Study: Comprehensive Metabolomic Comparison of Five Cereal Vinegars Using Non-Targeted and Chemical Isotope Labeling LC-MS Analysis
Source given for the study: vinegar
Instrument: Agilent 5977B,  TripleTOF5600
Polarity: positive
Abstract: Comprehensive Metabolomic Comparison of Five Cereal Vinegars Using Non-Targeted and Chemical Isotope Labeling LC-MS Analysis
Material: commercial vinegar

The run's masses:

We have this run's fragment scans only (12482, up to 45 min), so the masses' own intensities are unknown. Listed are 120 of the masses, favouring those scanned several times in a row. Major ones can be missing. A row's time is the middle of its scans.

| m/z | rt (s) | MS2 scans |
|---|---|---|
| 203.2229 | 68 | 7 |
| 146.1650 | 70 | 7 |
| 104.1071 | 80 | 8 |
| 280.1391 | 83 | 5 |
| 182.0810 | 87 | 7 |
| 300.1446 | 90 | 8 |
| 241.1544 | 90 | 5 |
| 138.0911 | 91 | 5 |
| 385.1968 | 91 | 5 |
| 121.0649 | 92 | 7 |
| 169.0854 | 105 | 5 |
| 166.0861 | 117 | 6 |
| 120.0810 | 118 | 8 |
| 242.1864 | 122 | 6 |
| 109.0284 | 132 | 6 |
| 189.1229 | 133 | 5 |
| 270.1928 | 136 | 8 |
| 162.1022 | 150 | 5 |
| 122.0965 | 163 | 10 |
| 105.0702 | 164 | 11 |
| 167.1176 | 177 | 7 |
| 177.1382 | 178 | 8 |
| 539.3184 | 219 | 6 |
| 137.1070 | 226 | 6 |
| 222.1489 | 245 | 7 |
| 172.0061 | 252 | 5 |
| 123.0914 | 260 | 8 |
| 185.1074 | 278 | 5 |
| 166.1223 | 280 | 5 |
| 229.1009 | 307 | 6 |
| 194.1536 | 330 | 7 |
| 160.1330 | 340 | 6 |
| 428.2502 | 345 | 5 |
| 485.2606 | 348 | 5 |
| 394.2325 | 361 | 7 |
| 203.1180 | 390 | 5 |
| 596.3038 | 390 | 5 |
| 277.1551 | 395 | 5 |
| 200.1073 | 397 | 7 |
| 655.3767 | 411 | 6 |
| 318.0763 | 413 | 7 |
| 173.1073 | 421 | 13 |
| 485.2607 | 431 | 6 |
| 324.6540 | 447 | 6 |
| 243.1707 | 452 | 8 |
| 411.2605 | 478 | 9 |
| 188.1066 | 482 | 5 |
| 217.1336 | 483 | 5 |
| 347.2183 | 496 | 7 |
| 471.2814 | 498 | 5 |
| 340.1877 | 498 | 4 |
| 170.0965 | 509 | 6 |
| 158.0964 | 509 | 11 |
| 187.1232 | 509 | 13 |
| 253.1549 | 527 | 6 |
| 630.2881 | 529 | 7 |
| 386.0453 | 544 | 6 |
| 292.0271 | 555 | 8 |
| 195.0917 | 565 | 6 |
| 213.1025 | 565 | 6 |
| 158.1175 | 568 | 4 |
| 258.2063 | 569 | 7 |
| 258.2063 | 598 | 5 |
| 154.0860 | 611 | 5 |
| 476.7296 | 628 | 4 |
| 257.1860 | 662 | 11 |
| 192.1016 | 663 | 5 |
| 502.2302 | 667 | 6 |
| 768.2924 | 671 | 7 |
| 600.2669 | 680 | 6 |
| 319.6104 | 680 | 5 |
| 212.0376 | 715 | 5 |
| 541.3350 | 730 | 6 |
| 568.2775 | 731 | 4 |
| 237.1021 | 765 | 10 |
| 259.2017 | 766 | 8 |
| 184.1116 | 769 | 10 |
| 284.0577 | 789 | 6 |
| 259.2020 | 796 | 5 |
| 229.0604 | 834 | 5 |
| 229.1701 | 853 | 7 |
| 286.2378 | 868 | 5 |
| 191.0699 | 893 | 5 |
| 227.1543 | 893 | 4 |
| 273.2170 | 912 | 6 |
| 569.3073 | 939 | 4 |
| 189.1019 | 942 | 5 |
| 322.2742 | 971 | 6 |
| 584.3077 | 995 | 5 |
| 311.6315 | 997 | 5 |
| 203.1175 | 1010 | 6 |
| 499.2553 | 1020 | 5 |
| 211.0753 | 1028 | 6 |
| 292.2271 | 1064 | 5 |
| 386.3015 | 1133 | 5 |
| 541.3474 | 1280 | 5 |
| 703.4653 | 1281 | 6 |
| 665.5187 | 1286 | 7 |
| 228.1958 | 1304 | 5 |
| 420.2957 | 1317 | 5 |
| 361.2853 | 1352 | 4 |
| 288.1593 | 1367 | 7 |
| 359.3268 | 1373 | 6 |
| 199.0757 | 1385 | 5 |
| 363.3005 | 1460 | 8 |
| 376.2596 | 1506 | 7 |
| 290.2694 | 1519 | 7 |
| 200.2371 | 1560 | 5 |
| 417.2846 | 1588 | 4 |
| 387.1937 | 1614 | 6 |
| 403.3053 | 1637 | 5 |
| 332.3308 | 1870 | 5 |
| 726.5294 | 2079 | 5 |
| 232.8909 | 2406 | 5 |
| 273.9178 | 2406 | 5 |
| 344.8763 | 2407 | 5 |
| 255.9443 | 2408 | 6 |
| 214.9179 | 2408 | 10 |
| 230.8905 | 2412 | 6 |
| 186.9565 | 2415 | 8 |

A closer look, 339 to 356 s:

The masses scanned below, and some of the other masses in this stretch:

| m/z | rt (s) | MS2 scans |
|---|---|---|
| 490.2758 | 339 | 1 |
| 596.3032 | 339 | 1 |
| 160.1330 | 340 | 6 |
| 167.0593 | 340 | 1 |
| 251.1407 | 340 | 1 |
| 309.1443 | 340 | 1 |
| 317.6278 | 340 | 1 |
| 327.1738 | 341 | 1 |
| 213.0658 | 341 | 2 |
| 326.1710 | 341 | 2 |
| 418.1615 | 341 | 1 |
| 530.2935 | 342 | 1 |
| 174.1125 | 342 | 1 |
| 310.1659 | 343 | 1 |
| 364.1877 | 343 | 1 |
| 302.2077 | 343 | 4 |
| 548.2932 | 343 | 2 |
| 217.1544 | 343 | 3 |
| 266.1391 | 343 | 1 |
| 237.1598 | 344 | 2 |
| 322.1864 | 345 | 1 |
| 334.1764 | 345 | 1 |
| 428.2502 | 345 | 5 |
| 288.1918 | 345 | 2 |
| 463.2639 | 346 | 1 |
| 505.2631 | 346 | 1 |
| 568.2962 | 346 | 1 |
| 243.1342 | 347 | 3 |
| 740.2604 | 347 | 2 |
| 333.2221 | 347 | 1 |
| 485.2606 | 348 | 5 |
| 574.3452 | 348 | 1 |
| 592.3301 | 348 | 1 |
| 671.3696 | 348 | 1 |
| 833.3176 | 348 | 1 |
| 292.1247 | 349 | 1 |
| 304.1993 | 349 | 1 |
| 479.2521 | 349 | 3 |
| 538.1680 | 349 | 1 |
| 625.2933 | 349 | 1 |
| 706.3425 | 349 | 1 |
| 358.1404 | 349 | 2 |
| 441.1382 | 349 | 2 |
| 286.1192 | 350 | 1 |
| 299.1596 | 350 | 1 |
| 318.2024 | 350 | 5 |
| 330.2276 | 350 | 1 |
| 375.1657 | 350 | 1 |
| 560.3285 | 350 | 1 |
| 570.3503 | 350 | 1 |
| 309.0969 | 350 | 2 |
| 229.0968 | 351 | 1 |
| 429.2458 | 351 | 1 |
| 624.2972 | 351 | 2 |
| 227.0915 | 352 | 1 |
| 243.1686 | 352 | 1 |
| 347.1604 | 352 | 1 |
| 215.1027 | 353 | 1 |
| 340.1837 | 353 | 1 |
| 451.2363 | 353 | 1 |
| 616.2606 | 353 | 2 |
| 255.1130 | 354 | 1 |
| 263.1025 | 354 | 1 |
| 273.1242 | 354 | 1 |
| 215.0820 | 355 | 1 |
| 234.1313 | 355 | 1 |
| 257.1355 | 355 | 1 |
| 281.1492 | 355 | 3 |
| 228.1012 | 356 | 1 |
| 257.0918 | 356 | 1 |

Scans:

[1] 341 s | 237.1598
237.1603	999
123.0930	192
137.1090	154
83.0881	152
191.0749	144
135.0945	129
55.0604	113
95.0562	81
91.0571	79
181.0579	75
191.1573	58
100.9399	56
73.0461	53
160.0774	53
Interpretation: Tentative composition C13H21N2O2+.

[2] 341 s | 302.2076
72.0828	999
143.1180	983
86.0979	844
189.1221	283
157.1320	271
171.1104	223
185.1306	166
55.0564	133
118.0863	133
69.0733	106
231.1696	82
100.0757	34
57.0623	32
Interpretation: Tentative composition C14H28N3O4+. This scan alone may not settle the call.

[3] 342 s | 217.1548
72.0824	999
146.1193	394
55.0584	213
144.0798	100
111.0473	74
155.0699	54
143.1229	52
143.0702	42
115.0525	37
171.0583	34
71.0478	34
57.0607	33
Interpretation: Tentative composition C10H21N2O3+. This ion alone may not settle the call. Much of the strong signal is not assigned to this ion.

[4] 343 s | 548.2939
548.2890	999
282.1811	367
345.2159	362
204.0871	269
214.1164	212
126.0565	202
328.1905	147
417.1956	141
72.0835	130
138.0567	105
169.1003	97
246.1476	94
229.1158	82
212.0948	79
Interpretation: Neutral losses: C8H13NO5 to 345.2159. Formula: undetermined. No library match.

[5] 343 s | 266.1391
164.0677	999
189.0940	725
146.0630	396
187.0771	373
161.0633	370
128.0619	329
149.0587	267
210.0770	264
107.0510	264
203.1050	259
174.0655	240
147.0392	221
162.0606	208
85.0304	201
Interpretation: Neutral losses: C4H8 to 210.0770. Formula: undetermined. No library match.

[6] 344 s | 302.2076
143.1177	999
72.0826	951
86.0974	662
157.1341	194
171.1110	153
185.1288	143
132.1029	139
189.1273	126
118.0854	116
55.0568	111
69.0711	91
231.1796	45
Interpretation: Ion C14H28N3O4+, likely [M+H]+ of C14H27N3O4; structure open. Confidence 0.97.
Chance of each structure for C14H27N3O4 [M+H]+:
Ala-Val-Ile, CCC(C)C(NC(=O)C(NC(=O)C(C)N)C(C)C)C(=O)O: 0.17
Ala-Val-Leu, CC(C)CC(NC(=O)C(NC(=O)C(C)N)C(C)C)C(=O)O: 0.12
none of these: 0.71

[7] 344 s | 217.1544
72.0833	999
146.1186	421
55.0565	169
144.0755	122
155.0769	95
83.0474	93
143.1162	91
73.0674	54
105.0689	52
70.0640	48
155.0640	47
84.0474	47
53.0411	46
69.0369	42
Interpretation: Tentative composition C10H21N2O3+. This ion alone may not settle the call. Much of the strong signal is not assigned to this ion.

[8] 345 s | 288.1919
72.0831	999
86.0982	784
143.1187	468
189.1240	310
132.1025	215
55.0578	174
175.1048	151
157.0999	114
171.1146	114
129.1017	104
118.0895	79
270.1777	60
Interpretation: The ion is C13H26N3O4+. This scan alone may not settle the call. Much of the strong signal is not assigned to this ion.

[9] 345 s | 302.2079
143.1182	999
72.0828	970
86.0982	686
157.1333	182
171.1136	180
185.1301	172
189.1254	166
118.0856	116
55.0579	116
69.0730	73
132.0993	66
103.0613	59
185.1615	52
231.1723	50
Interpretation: Tentative composition C14H28N3O4+. This scan alone may not settle the call. Confidence 0.71.
Chance of each structure for C14H27N3O4 [M+H]+:
Gly-Ile-Ile, CCC(C)C(NC(=O)C(NC(=O)CN)C(C)CC)C(=O)O: 0.10
Ala-Val-Leu, CC(C)CC(NC(=O)C(NC(=O)C(C)N)C(C)C)C(=O)O: 0.05
Leu-Ala-Val, CC(C)CC(N)C(=O)NC(C)C(=O)NC(C(=O)O)C(C)C: 0.03
Ala-Val-Ile, CCC(C)C(NC(=O)C(NC(=O)C(C)N)C(C)C)C(=O)O: 0.03
Val-Ala-Ile, CCC(C)C(NC(=O)C(C)NC(=O)C(N)C(C)C)C(=O)O: 0.03
none of these: 0.76

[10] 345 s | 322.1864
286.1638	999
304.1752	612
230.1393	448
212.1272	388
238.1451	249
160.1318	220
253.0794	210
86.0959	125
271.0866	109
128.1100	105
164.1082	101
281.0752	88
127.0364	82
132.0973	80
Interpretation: Ion C14H28NO7+, likely [M+H]+ of C14H27NO7; structure open. Confidence 0.94. Class: Carboxylic acids and derivatives.
Chance of each structure for C14H27NO7 [M+H]+:
CCOC(=O)C(CC(C)C)NCC(=O)C(O)C(O)C(O)CO (in silico): 0.10
none of these: 0.90

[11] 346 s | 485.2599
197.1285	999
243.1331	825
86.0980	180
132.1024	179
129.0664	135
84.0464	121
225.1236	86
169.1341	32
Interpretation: Tentative composition C22H37N4O8+. Confidence 0.90. Class: Carboxylic acids and derivatives.

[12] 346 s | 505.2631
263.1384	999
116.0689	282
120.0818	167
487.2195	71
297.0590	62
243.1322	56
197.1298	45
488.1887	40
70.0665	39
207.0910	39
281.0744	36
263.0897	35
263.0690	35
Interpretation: Ion C25H37N4O7+, likely [M+H]+ of C25H36N4O7; structure open. Confidence 0.91.

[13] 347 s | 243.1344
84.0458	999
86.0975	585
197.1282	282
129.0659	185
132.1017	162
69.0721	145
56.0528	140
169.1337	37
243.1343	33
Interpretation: Ion C11H19N2O4+, likely [M+H]+ of C11H18N2O4; structure open.

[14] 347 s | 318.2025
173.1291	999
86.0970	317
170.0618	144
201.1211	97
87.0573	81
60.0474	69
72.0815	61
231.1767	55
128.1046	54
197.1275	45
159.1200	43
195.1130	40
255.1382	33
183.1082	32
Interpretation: Ion C14H28N3O5+, likely [M+H]+ of C14H27N3O5; structure open. This scan alone may not settle the call. Confidence 0.86.
Chance of each structure for C14H27N3O5 [M+H]+:
Ser-Val-Leu, CC(C)CC(NC(=O)C(NC(=O)C(N)CO)C(C)C)C(=O)O: 0.10
Ser-Leu-Val, CC(C)CC(NC(=O)C(N)CO)C(=O)NC(C(=O)O)C(C)C: 0.05
Ser-Val-Ile, CCC(C)C(NC(=O)C(NC(=O)C(N)CO)C(C)C)C(=O)O: 0.04
none of these: 0.81

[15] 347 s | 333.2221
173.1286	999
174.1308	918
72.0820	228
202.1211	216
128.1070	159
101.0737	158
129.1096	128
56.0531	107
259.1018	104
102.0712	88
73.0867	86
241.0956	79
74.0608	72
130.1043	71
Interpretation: Low-mass fragments fit 74.0608 C3H8NO+, 72.0820 C4H10N+. Formula: undetermined. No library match.

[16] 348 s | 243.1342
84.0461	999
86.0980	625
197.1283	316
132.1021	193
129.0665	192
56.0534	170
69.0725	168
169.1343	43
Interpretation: Neutral losses: CH2O2 to 197.1283. The ion is C11H19N2O4+. This scan alone may not settle the call. Much of the strong signal is not assigned to this ion.

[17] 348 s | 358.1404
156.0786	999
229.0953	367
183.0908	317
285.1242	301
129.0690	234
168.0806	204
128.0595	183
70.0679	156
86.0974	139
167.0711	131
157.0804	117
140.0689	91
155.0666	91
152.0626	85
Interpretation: Tentative composition C18H20N3O5+. Confidence 0.68.

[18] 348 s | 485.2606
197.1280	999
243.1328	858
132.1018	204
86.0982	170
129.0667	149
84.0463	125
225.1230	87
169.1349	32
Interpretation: Tentative composition C22H37N4O8+. Confidence 0.90. Class: Carboxylic acids and derivatives.

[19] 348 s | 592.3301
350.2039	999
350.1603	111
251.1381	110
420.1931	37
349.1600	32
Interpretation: Tentative composition C27H47N5NaO8+. Confidence 0.55.

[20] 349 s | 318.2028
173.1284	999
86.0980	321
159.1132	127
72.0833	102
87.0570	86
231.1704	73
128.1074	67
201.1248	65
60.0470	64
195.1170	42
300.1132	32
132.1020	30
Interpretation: Ion C14H28N3O5+, likely [M+H]+ of C14H27N3O5; structure open. Confidence 0.88. Class: Carboxylic acids and derivatives. This scan alone may not settle the call.
Chance of each structure for C14H27N3O5 [M+H]+:
Ser-Val-Leu, CC(C)CC(NC(=O)C(NC(=O)C(N)CO)C(C)C)C(=O)O: 0.10
Ser-Leu-Val, CC(C)CC(NC(=O)C(N)CO)C(=O)NC(C(=O)O)C(C)C: 0.05
Ser-Val-Ile, CCC(C)C(NC(=O)C(NC(=O)C(N)CO)C(C)C)C(=O)O: 0.04
none of these: 0.81

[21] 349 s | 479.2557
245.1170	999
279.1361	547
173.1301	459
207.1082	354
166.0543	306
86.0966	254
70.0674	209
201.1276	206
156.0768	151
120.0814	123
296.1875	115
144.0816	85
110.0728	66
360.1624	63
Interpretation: Low-mass fragments fit 156.0768 C6H10N3O2+, 144.0816 C10H10N+, 120.0814 C8H10N+, 86.0966 C5H12N+. Formula: undetermined. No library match.

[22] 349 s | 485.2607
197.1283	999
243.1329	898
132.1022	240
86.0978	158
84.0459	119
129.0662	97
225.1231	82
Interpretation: Tentative composition C22H37N4O8+. Confidence 0.90. Class: Carboxylic acids and derivatives.

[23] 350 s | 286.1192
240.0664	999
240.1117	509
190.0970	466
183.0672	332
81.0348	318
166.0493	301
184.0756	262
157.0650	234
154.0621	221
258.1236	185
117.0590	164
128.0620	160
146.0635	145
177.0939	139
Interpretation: Tentative composition C15H16N3O3+. Confidence 0.54.

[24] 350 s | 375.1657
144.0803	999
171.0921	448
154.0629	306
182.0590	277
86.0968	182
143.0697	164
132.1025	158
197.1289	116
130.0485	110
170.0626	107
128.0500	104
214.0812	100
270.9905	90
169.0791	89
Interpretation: Low-mass fragments fit 171.0921 C11H11N2+, 128.0500 C9H6N+, 86.0968 C5H12N+. Candidate ion formulas, none certain: C18H23N4O5+ 0.18. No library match.

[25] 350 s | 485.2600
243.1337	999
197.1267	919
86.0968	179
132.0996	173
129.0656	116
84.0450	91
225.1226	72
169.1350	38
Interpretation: Tentative composition C22H37N4O8+. Confidence 0.90. Class: Carboxylic acids and derivatives.

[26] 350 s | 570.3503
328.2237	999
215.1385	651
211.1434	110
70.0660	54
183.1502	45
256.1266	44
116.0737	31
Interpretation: Ion C27H48N5O8+, likely [M+H]+ of C27H47N5O8; structure open. Confidence 0.97.

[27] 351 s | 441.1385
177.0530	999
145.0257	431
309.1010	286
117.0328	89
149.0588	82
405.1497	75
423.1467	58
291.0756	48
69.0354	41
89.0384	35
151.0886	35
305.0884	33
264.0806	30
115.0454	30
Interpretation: Tentative composition C20H25O11+. May be an in-source fragment.

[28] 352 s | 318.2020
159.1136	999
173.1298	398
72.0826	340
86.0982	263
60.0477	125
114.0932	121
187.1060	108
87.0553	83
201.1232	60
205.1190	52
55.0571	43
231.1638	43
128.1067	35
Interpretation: Ion C14H28N3O5+, likely [M+H]+ of C14H27N3O5; structure open. Confidence 0.93. Class: Carboxylic acids and derivatives. This scan alone may not settle the call.
Chance of each structure for C14H27N3O5 [M+H]+:
Ser-Val-Leu, CC(C)CC(NC(=O)C(NC(=O)C(N)CO)C(C)C)C(=O)O: 0.11
Ser-Leu-Val, CC(C)CC(NC(=O)C(N)CO)C(=O)NC(C(=O)O)C(C)C: 0.05
Ser-Val-Ile, CCC(C)C(NC(=O)C(NC(=O)C(N)CO)C(C)C)C(=O)O: 0.04
none of these: 0.80

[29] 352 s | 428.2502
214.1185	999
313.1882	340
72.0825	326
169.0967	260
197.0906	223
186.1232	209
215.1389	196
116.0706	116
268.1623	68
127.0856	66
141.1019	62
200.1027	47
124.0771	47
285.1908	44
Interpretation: Ion C19H34N5O6+, likely [M+H]+ of C19H33N5O6; structure open. Confidence 1.00. Class: Carboxylic acids and derivatives.
Chance of each structure for C19H33N5O6 [M+H]+:
CC(C)C(N)C(=O)NC(CC(N)=O)C(=O)NC(C(=O)N1CCCC1C(=O)O)C(C)C (in silico): 0.10
CC(C)C(NC(=O)C(N)CC(N)=O)C(=O)NC(C(=O)N1CCCC1C(=O)O)C(C)C (in silico): 0.06
none of these: 0.84

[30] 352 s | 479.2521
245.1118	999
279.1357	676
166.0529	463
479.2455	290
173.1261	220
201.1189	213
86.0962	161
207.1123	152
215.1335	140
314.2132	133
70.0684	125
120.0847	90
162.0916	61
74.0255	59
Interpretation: Low-mass fragments fit 86.0962 C5H12N+. Formula: undetermined. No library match.

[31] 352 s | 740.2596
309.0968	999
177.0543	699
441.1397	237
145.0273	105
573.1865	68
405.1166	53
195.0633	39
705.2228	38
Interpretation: Ion C30H46NO20+, likely [M+NH4]+ of C30H42O20; structure open. Confidence 0.99. Class: Cinnamic acids and derivatives.
Chance of each structure for C30H42O20 [M+NH4]+:
COc1cc(C=CC(=O)OCC2OC(OC3C(OC4OCC(O)C(O)C4O)COC(OC(CO)C(O)C(O)C=O)C3O)C(O)C2O)ccc1O: 0.14
COc1cc(C=CC(=O)OCC2OC(OC3C(O)COC(OC4COC(O)C(O)C4O)C3O)C(OC3OCC(O)C(O)C3O)C2O)ccc1O: 0.13
COc1cc(C=CC(=O)OCC2OC(OC3C(O)COC(OC4COC(OC5COC(O)C(O)C5O)C(O)C4O)C3O)C(O)C2O)ccc1O: 0.07
COc1cc(C=CC(=O)OCC2OC(OC3C(OC4OCC(OC5OCC(O)C(O)C5O)C(O)C4O)COC(O)C3O)C(O)C2O)ccc1O: 0.03
none of these: 0.63

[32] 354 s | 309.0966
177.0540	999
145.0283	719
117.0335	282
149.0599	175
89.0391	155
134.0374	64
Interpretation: The ion is C15H17O7+. Confidence 0.99. Class: Cinnamic acids and derivatives. May be an in-source fragment.

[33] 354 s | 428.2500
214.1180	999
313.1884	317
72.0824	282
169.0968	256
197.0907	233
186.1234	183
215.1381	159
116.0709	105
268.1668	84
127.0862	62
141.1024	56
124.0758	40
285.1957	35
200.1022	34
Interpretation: Ion C19H34N5O6+, likely [M+H]+ of C19H33N5O6; structure open. Confidence 1.00. Class: Carboxylic acids and derivatives.
Chance of each structure for C19H33N5O6 [M+H]+:
CC(C)C(N)C(=O)NC(CC(N)=O)C(=O)NC(C(=O)N1CCCC1C(=O)O)C(C)C (in silico): 0.10
CC(C)C(NC(=O)C(N)CC(N)=O)C(=O)NC(C(=O)N1CCCC1C(=O)O)C(C)C (in silico): 0.06
none of these: 0.84

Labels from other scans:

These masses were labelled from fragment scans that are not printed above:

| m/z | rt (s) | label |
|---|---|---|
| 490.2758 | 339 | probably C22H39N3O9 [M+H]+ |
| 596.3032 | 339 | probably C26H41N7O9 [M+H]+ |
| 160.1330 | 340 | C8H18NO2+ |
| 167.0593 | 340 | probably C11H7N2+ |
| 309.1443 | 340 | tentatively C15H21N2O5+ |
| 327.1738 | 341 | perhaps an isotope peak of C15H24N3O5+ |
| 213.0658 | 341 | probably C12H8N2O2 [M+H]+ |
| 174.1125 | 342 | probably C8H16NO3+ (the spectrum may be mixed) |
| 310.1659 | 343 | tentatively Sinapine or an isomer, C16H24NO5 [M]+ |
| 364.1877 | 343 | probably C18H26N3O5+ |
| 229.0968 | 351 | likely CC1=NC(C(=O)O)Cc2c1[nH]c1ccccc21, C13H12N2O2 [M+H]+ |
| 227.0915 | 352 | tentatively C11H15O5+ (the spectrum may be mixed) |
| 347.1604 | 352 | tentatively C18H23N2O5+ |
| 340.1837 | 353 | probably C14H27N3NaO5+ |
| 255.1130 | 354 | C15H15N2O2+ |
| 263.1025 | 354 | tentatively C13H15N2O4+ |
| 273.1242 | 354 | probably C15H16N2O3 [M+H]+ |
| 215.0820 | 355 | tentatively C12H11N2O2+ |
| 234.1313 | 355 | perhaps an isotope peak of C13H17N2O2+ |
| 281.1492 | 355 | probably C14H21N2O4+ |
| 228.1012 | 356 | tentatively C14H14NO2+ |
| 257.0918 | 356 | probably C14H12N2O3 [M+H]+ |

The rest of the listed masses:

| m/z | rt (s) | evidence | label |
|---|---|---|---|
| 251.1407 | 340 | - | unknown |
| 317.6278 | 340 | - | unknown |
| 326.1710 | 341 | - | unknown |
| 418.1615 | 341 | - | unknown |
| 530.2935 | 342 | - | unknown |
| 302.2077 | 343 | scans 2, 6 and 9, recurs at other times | probably C14H27N3O4 [M+H]+ (perhaps background, or a peak's tail) |
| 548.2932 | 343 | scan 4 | unknown |
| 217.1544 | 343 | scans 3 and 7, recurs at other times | tentatively C10H21N2O3+ (the spectrum may be mixed) (perhaps background, or a peak's tail) |
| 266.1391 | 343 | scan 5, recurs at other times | unknown (perhaps background, or a peak's tail) |
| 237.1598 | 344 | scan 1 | tentatively C13H21N2O2+ |
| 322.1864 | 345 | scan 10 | probably C14H27NO7 [M+H]+ |
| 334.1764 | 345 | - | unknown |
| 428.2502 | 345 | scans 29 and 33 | probably C19H33N5O6 [M+H]+ |
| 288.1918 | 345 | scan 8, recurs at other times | probably C13H26N3O4+ (the spectrum may be mixed) (perhaps background, or a peak's tail) |
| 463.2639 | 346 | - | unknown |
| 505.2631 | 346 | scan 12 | probably C25H36N4O7 [M+H]+ |
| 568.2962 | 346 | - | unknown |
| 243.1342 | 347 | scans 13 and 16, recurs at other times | probably C11H18N2O4 [M+H]+ (perhaps background, or a peak's tail) |
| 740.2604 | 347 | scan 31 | probably C30H42O20 [M+NH4]+ |
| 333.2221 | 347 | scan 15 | unknown |
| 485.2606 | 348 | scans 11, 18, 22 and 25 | tentatively C22H37N4O8+ |
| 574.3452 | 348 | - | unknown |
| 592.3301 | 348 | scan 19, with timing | probably [M+Na]+ of the molecule that gives 570.3503 (C27H47N5O8) |
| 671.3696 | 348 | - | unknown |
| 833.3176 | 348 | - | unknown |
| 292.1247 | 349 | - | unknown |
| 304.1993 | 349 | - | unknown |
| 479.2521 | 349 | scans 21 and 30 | unknown |
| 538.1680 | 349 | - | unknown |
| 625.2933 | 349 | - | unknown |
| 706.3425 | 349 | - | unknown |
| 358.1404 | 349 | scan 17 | tentatively C18H20N3O5+ |
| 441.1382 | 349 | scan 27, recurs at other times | tentatively C20H25O11+ (perhaps background, or a peak's tail) |
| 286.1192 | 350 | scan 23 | tentatively C15H16N3O3+ |
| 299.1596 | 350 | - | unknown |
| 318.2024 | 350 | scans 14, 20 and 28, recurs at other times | probably C14H27N3O5 [M+H]+ (perhaps background, or a peak's tail) |
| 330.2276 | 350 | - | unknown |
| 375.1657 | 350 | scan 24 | unknown |
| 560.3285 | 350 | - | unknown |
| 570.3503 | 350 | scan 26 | probably C27H47N5O8 [M+H]+ |
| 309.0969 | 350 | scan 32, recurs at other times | C15H17O7+ (perhaps background, or a peak's tail) |
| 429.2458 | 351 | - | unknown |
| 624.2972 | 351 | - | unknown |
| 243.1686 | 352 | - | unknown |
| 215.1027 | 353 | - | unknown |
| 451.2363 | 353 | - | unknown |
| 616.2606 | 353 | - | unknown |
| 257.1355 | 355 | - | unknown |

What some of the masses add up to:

- At 350 s, 2 masses probably come from one molecule, C27H47N5O8: 570.3503 [M+H]+ and 592.3301 [M+Na]+.